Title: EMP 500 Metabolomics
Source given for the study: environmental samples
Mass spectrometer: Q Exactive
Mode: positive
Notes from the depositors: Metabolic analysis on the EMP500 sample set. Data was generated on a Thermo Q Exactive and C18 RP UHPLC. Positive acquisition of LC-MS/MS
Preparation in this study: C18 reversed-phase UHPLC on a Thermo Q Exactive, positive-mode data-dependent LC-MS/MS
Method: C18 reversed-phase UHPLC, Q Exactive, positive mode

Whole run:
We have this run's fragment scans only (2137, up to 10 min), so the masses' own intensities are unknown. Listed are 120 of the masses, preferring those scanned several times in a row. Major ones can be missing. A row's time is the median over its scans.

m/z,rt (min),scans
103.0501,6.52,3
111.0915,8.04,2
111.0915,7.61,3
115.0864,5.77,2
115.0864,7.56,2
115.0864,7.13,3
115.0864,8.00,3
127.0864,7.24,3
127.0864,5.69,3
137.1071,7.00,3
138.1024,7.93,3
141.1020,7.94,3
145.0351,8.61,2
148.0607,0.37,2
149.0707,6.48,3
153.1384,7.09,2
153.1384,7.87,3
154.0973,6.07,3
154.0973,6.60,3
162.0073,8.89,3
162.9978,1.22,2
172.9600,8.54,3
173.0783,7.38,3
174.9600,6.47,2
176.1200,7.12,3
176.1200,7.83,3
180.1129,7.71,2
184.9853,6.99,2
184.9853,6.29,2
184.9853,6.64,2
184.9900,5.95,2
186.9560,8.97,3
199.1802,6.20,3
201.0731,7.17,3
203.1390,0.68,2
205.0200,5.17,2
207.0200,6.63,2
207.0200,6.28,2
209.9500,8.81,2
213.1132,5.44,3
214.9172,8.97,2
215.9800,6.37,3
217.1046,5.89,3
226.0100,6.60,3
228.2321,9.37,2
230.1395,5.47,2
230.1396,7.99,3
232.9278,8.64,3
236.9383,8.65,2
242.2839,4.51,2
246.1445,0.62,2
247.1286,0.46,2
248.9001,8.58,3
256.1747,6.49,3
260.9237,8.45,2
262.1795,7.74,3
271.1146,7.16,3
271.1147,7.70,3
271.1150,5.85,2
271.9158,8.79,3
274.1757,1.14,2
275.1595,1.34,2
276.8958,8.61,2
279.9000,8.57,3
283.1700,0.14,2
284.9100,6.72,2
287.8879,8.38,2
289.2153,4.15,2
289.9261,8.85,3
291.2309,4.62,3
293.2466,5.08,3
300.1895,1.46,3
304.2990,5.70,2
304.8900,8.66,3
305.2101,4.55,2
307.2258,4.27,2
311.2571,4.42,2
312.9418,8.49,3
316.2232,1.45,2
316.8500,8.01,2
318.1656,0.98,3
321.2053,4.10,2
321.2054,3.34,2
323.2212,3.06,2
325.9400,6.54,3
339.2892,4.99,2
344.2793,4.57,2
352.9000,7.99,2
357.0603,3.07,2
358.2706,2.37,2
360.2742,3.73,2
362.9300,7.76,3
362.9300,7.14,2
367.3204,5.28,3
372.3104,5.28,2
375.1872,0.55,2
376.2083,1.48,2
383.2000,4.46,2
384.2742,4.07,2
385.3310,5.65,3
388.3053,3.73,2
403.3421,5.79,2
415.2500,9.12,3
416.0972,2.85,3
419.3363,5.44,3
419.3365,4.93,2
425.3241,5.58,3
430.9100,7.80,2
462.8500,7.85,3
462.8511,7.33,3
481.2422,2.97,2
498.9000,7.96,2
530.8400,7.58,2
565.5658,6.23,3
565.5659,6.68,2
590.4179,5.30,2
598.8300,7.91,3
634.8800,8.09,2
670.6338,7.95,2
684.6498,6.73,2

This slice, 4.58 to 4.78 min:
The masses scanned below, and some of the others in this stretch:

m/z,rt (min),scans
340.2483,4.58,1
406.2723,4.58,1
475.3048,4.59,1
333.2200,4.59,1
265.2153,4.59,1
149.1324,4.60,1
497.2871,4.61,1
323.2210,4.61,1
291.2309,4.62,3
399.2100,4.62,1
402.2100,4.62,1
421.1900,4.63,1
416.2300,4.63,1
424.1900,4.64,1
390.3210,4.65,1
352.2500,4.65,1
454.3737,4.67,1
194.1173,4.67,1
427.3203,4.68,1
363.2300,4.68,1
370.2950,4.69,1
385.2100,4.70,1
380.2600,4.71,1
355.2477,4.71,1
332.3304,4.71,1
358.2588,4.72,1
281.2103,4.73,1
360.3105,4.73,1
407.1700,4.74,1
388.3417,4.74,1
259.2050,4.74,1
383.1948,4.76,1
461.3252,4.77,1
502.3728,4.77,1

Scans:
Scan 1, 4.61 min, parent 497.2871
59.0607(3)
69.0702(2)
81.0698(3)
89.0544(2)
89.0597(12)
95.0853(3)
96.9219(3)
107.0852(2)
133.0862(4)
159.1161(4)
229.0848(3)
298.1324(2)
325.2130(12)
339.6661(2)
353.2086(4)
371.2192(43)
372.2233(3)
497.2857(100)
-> C28H42NaO6+; most likely C28H42O6 as [M+Na]+. No structure assigned.
Fragment ions:
497.2857 precursor
371.2192 C21H32NaO4+
353.2086 C21H30NaO3+
325.2130 C20H30NaO2+
159.1161 C12H15+
107.0852 C8H11+
95.0853 C7H11+
81.0698 C6H9+
69.0702 C5H9+

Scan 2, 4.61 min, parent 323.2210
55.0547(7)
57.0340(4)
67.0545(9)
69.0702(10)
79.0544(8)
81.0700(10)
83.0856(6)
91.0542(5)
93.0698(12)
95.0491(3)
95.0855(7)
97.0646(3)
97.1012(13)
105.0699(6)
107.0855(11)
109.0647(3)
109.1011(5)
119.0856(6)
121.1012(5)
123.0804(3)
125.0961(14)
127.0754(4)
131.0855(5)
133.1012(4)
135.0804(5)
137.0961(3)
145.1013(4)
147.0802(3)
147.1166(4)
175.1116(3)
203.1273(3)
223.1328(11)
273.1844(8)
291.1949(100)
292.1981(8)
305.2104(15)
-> A weak lead: FA 18:4;O2 methyl ester, C19H30O4, [M+H]+.
Fragment ions:
305.2104 C19H29O3+ loss of H2O
291.1949 C18H27O3+ loss of CH4O
273.1844 C18H25O2+
223.1328 C13H19O3+
147.1166 C11H15+
145.1013 C11H13+
135.0804 C9H11O+
131.0855 C10H11+
125.0961 C8H13O+
121.1012 C9H13+
119.0856 C9H11+
109.1011 C8H13+
107.0855 C8H11+
105.0699 C8H9+
97.1012 C7H13+
95.0855 C7H11+
93.0698 C7H9+
91.0542 C7H7+
83.0856 C6H11+
81.0700 C6H9+
79.0544 C6H7+
69.0702 C5H9+
67.0545 C5H7+
55.0547 C4H7+

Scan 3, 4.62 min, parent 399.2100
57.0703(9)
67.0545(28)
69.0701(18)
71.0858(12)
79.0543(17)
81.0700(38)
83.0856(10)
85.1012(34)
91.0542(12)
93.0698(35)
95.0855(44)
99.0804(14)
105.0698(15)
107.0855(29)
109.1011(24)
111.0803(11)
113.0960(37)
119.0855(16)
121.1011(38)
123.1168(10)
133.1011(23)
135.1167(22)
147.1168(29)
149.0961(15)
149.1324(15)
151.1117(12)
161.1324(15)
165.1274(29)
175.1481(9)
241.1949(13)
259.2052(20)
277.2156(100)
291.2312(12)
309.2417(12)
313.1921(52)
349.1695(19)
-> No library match. Tentative formulas, best first: C24H32O3P+ 0.15. Fragments with one fitting formula: 161.1324 C12H17+, 149.1324 C11H17+, 147.1168 C11H15+, 135.1167 C10H15+, 133.1011 C10H13+, 123.1168 C9H15+, 121.1011 C9H13+, 119.0855 C9H11+, 109.1011 C8H13+, 107.0855 C8H11+, 105.0698 C8H9+, 95.0855 C7H11+, 93.0698 C7H9+, 91.0542 C7H7+, 85.1012 C6H13+, 83.0856 C6H11+, 81.0700 C6H9+, 79.0543 C6H7+, 71.0858 C5H11+, 69.0701 C5H9+, 67.0545 C5H7+, 57.0703 C4H9+.

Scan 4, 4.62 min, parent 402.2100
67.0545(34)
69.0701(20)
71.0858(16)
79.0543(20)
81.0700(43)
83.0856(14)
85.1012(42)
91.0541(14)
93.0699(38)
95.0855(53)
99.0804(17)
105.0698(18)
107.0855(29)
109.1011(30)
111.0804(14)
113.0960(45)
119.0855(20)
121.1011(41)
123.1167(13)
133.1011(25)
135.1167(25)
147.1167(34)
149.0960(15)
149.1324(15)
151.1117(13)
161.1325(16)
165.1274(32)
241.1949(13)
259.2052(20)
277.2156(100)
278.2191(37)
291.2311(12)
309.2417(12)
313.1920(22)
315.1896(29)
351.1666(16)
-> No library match. Tentative formulas, best first: C19H32NO8+ 0.20. Fragments with one fitting formula: 161.1325 C12H17+, 149.1324 C11H17+, 147.1167 C11H15+, 135.1167 C10H15+, 133.1011 C10H13+, 123.1167 C9H15+, 121.1011 C9H13+, 119.0855 C9H11+, 109.1011 C8H13+, 107.0855 C8H11+, 105.0698 C8H9+, 95.0855 C7H11+, 93.0699 C7H9+, 91.0541 C7H7+, 85.1012 C6H13+, 83.0856 C6H11+, 81.0700 C6H9+, 79.0543 C6H7+, 71.0858 C5H11+, 69.0701 C5H9+, 67.0545 C5H7+.

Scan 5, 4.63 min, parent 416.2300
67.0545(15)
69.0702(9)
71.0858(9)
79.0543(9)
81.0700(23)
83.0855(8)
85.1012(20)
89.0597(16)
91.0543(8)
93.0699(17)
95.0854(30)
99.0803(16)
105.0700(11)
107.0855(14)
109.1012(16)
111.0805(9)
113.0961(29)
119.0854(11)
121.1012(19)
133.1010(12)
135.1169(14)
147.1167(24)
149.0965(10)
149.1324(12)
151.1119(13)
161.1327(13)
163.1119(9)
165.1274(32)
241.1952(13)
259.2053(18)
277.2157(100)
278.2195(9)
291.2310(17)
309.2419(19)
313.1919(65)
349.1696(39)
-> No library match. No confident formula. Fragments with one fitting formula: 161.1327 C12H17+, 149.1324 C11H17+, 149.0965 C10H13O+, 147.1167 C11H15+, 135.1169 C10H15+, 133.1010 C10H13+, 121.1012 C9H13+, 119.0854 C9H11+, 109.1012 C8H13+, 107.0855 C8H11+, 105.0700 C8H9+, 95.0854 C7H11+, 93.0699 C7H9+, 91.0543 C7H7+, 89.0597 C4H9O2+, 85.1012 C6H13+, 83.0855 C6H11+, 81.0700 C6H9+, 79.0543 C6H7+, 71.0858 C5H11+, 69.0702 C5H9+, 67.0545 C5H7+. Often a marker: 89.0597 (polyethylene glycol unit); isomers are possible.

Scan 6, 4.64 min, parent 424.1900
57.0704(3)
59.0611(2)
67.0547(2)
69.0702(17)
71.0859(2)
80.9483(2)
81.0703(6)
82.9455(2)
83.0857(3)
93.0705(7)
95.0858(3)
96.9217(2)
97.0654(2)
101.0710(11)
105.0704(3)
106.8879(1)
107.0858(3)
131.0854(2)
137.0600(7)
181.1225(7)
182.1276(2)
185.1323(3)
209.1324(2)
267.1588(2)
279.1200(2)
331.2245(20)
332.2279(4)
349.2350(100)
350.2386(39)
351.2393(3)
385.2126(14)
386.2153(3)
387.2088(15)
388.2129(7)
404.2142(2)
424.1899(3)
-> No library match. No confident formula. Fragments with one fitting formula: 101.0710 C4H9N2O+, 93.0705 C7H9+, 81.0703 C6H9+, 69.0702 C5H9+.

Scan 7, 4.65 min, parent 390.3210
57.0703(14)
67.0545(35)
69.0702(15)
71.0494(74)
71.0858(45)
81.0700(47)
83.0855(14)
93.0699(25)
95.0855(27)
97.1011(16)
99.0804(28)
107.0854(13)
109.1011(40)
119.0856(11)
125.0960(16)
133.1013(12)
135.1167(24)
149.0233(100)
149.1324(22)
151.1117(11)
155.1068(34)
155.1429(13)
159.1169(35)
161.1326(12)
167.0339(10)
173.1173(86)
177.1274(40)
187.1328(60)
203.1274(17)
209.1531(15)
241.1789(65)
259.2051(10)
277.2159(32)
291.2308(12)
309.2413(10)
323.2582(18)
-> C21H44NO5+; most likely C21H40O5 as [M+NH4]+. No structure assigned. Class: Fatty Acyls.
Fragment ions:
323.2582 C20H35O3+
309.2413 C19H33O3+
291.2308 C19H31O2+
277.2159 C18H29O2+
259.2051 C18H27O+
209.1531 C13H21O2+
203.1274 C10H19O4+
187.1328 C10H19O3+
177.1274 C12H17O+
173.1173 C9H17O3+
161.1326 C12H17+
159.1169 C12H15+
155.1429 C10H19O+
155.1068 C9H15O2+
151.1117 C10H15O+
149.1324 C11H17+
135.1167 C10H15+
133.1013 C10H13+
125.0960 C8H13O+
119.0856 C9H11+
109.1011 C8H13+
107.0854 C8H11+
99.0804 C6H11O+
97.1011 C7H13+
95.0855 C7H11+
93.0699 C7H9+
83.0855 C6H11+
81.0700 C6H9+
71.0858 C5H11+
71.0494 C4H7O+
69.0702 C5H9+
67.0545 C5H7+
57.0703 C4H9+

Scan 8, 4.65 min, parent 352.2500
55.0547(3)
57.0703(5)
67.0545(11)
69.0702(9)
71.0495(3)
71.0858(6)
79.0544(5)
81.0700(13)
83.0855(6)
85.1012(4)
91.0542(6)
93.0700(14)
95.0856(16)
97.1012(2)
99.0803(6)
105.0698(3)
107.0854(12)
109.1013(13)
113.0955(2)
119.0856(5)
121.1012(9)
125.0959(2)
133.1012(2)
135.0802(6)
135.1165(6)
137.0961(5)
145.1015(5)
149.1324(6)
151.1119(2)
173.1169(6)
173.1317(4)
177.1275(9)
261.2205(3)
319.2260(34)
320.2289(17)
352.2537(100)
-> Composition C20H34NO4+; not identified further.
Fragment ions:
261.2205 C18H29O+ loss of C2H5NO3
177.1275 C12H17O+
173.1317 C13H17+
173.1169 C9H17O3+
151.1119 C10H15O+
149.1324 C11H17+
145.1015 C11H13+
137.0961 C9H13O+
135.1165 C10H15+
135.0802 C9H11O+
133.1012 C10H13+
125.0959 C8H13O+
121.1012 C9H13+
119.0856 C9H11+
113.0955 C7H13O+
109.1013 C8H13+
107.0854 C8H11+
105.0698 C8H9+
99.0803 C6H11O+
97.1012 C7H13+
95.0856 C7H11+
93.0700 C7H9+
91.0542 C7H7+
85.1012 C6H13+
83.0855 C6H11+
81.0700 C6H9+
79.0544 C6H7+
71.0858 C5H11+
71.0495 C4H7O+
69.0702 C5H9+
67.0545 C5H7+
57.0703 C4H9+
55.0547 C4H7+

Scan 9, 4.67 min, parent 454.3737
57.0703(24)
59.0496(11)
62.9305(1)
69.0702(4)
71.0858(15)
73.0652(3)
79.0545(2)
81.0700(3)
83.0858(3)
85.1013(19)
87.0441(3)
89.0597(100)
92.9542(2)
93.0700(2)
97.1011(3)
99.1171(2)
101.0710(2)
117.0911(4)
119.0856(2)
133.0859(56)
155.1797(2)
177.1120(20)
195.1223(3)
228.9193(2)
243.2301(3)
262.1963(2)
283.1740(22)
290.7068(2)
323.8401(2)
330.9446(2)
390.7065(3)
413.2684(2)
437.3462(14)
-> [M+NH4]+ of C23H48O7; a weak lead is CCCCCCCCCCCOCCOCCOCCOCCOCCOCCO or something close to it. Class: Organooxygen compounds.
Fragment ions:
437.3462 C23H49O7+ loss of NH3
283.1740 C12H27O7+
177.1120 C8H17O4+
133.0859 C6H13O3+
89.0597 C4H9O2+
85.1013 C6H13+
71.0858 C5H11+
59.0496 C3H7O+
57.0703 C4H9+

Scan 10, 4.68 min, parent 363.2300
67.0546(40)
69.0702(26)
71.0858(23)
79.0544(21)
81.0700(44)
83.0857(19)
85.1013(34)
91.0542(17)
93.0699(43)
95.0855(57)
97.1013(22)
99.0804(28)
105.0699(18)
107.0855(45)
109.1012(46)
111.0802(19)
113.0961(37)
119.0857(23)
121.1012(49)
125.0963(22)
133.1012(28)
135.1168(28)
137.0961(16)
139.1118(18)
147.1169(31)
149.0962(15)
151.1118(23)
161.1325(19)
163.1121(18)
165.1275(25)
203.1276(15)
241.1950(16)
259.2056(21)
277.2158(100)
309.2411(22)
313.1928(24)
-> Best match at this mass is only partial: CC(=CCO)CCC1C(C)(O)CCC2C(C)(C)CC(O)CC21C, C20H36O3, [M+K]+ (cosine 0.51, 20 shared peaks). Tentative formulas, best first: C25H31O2+ 0.36. Fragments with one fitting formula: 163.1121 C11H15O+, 161.1325 C12H17+, 147.1169 C11H15+, 135.1168 C10H15+, 133.1012 C10H13+, 125.0963 C8H13O+, 121.1012 C9H13+, 119.0857 C9H11+, 109.1012 C8H13+, 107.0855 C8H11+, 105.0699 C8H9+, 97.1013 C7H13+, 95.0855 C7H11+, 93.0699 C7H9+, 91.0542 C7H7+, 85.1013 C6H13+, 83.0857 C6H11+, 81.0700 C6H9+, 79.0544 C6H7+, 71.0858 C5H11+, 69.0702 C5H9+, 67.0546 C5H7+. Often a marker: 91.0542 (benzyl or tropylium); isomers are possible.

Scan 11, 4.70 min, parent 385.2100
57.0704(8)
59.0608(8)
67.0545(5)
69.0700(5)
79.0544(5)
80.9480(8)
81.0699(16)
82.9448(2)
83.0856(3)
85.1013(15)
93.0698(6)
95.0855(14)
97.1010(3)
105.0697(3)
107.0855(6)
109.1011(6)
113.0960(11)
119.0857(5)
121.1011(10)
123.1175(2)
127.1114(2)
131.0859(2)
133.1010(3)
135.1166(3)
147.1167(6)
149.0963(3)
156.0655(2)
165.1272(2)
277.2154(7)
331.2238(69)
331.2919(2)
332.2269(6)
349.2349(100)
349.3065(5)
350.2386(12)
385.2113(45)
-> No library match. No confident formula. Neutral losses: HCl to 349.2349. Fragments with one fitting formula: 147.1167 C11H15+, 121.1011 C9H13+, 119.0857 C9H11+, 109.1011 C8H13+, 107.0855 C8H11+, 95.0855 C7H11+, 93.0698 C7H9+, 85.1013 C6H13+, 81.0699 C6H9+, 67.0545 C5H7+, 59.0608 C2H7N2+, 57.0704 C4H9+.

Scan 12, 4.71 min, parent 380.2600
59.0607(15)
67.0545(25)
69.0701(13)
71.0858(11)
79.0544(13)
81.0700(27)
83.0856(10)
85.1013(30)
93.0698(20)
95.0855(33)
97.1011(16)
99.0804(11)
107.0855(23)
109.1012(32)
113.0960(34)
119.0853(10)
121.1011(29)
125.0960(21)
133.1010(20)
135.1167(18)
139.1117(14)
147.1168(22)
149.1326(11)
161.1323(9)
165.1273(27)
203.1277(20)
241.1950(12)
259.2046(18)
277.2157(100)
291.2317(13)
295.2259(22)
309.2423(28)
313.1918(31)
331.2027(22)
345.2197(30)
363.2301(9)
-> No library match. Tentative formulas, best first: C25H34NO2+ 0.11. Fragments with one fitting formula: 161.1323 C12H17+, 149.1326 C11H17+, 147.1168 C11H15+, 135.1167 C10H15+, 133.1010 C10H13+, 121.1011 C9H13+, 119.0853 C9H11+, 109.1012 C8H13+, 107.0855 C8H11+, 97.1011 C7H13+, 95.0855 C7H11+, 93.0698 C7H9+, 85.1013 C6H13+, 83.0856 C6H11+, 81.0700 C6H9+, 79.0544 C6H7+, 71.0858 C5H11+, 69.0701 C5H9+, 67.0545 C5H7+, 59.0607 C2H7N2+.

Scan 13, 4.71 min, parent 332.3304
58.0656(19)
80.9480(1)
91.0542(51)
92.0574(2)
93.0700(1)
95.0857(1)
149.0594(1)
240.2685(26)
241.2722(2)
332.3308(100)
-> Likely Benzyl-dimethyl-tetradecylammonium, CCCCCCCCCCCCCC[N+](C)(C)Cc1ccccc1 or a close isomer (C23H42N, [M]+). Class: Benzene and substituted derivatives.
Fragment ions:
332.3308 precursor
240.2685 C16H34N+ loss of C7H8
91.0542 C7H7+
58.0656 C3H8N+

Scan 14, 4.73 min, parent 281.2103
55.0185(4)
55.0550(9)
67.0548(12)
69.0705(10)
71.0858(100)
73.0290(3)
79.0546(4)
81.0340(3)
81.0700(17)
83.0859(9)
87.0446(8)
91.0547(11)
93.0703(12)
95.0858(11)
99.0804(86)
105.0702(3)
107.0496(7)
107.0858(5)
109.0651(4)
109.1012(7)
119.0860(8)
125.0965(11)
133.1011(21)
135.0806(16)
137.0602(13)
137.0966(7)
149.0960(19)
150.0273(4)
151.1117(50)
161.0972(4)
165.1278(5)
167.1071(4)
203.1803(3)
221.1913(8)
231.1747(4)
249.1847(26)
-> A weak lead: FA 16:3;O methyl ester, C17H28O3, [M+H]+.
Fragment ions:
249.1847 C16H25O2+ loss of CH4O
231.1747 C16H23O+
221.1913 C15H25O+ loss of C2H4O2
167.1071 C10H15O2+
165.1278 C11H17O+
151.1117 C10H15O+
149.0960 C10H13O+
137.0966 C9H13O+
137.0602 C8H9O2+
135.0806 C9H11O+
133.1011 C10H13+
125.0965 C8H13O+
119.0860 C9H11+
109.1012 C8H13+
109.0651 C7H9O+
107.0858 C8H11+
107.0496 C7H7O+
99.0804 C6H11O+
95.0858 C7H11+
93.0703 C7H9+
91.0547 C7H7+
87.0446 C4H7O2+
83.0859 C6H11+
81.0700 C6H9+
79.0546 C6H7+
71.0858 C5H11+
69.0705 C5H9+
67.0548 C5H7+
55.0550 C4H7+

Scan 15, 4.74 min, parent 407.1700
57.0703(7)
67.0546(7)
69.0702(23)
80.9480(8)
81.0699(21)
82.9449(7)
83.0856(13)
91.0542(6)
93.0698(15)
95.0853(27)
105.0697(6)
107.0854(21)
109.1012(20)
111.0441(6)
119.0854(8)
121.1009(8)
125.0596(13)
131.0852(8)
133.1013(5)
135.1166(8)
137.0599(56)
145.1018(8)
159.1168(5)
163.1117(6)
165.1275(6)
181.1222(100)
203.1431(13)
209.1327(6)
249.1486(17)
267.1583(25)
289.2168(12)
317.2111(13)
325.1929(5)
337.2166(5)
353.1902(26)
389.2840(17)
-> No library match. Tentative formulas, best first: C21H27O8+ 0.64; C22H23N4O4+ 0.15. The first would be C21H26O8 as [M+H]+. Assuming C21H27O8+: assigned ions: 267.1583 C15H23O4+, 249.1486 C15H21O3+, 209.1327 C16H17+, 203.1431 C14H19O+, 181.1222 C11H17O2+, 165.1275 C11H17O+, 163.1117 C11H15O+, 159.1168 C12H15+, 145.1018 C11H13+, 137.0599 C8H9O2+, 135.1166 C10H15+, 133.1013 C10H13+, 131.0852 C10H11+, 125.0596 C7H9O2+, 121.1009 C9H13+, 119.0854 C9H11+, 111.0441 C6H7O2+, 109.1012 C8H13+, 107.0854 C8H11+, 105.0697 C8H9+, 95.0853 C7H11+, 93.0698 C7H9+, 91.0542 C7H7+, 83.0856 C6H11+, 81.0699 C6H9+, 69.0702 C5H9+, 67.0546 C5H7+, 57.0703 C4H9+.

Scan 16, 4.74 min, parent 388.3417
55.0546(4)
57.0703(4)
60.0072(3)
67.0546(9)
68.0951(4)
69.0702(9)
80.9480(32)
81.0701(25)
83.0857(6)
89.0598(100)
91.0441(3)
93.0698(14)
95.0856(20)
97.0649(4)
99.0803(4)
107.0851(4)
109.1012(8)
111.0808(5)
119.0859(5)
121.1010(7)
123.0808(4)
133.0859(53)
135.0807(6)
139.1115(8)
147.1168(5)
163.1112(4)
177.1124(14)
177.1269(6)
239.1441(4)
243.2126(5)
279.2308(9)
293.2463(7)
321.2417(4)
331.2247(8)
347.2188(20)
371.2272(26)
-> C22H46NO4+; most likely C22H42O4 as [M+NH4]+. No structure assigned.
Fragment ions:
293.2463 C19H33O2+
177.1269 C12H17O+
163.1112 C11H15O+
147.1168 C11H15+
139.1115 C9H15O+
135.0807 C9H11O+
123.0808 C8H11O+
121.1010 C9H13+
119.0859 C9H11+
111.0808 C7H11O+
109.1012 C8H13+
107.0851 C8H11+
95.0856 C7H11+
93.0698 C7H9+
83.0857 C6H11+
81.0701 C6H9+
69.0702 C5H9+
67.0546 C5H7+

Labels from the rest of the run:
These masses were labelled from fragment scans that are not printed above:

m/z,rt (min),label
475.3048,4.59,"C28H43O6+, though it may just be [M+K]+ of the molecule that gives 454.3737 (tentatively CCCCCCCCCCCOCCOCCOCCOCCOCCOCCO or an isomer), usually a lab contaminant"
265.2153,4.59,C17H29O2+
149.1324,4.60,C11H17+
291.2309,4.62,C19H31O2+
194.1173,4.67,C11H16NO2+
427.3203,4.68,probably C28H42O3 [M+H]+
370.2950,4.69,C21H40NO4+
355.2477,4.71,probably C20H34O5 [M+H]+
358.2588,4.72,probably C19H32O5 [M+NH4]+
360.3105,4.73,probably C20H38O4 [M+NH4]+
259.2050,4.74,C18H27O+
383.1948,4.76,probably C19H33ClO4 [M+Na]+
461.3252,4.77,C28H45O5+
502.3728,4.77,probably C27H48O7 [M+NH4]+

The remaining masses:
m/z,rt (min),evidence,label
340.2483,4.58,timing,probably [M+NH4]+ of the molecule that gives 323.2210 (tentatively FA 18:4;O2 methyl ester)
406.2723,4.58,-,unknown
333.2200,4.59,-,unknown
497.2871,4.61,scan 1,probably C28H42O6 [M+Na]+
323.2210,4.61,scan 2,"tentatively FA 18:4;O2 methyl ester, C19H30O4 [M+H]+"
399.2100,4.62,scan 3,unknown
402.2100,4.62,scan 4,unknown
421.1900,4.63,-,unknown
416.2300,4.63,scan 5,unknown
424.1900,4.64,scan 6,unknown
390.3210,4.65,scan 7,probably C21H40O5 [M+NH4]+
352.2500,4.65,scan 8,C20H34NO4+
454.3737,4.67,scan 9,"tentatively CCCCCCCCCCCOCCOCCOCCOCCOCCOCCO or an isomer, C23H48O7 [M+NH4]+, usually a lab contaminant"
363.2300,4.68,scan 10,unknown
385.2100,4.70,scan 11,unknown
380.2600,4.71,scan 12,unknown
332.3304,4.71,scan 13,"likely Benzyl-dimethyl-tetradecylammonium or an isomer, C23H42N [M]+, usually a lab contaminant"
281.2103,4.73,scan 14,"tentatively FA 16:3;O methyl ester, C17H28O3 [M+H]+"
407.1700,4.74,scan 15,unknown
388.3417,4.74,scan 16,probably C22H42O4 [M+NH4]+

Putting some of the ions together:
- At 4.61 min, 2 masses probably come from one molecule, tentatively FA 18:4;O2 methyl ester (C19H30O4): 323.2210 [M+H]+ and 340.2483 [M+NH4]+.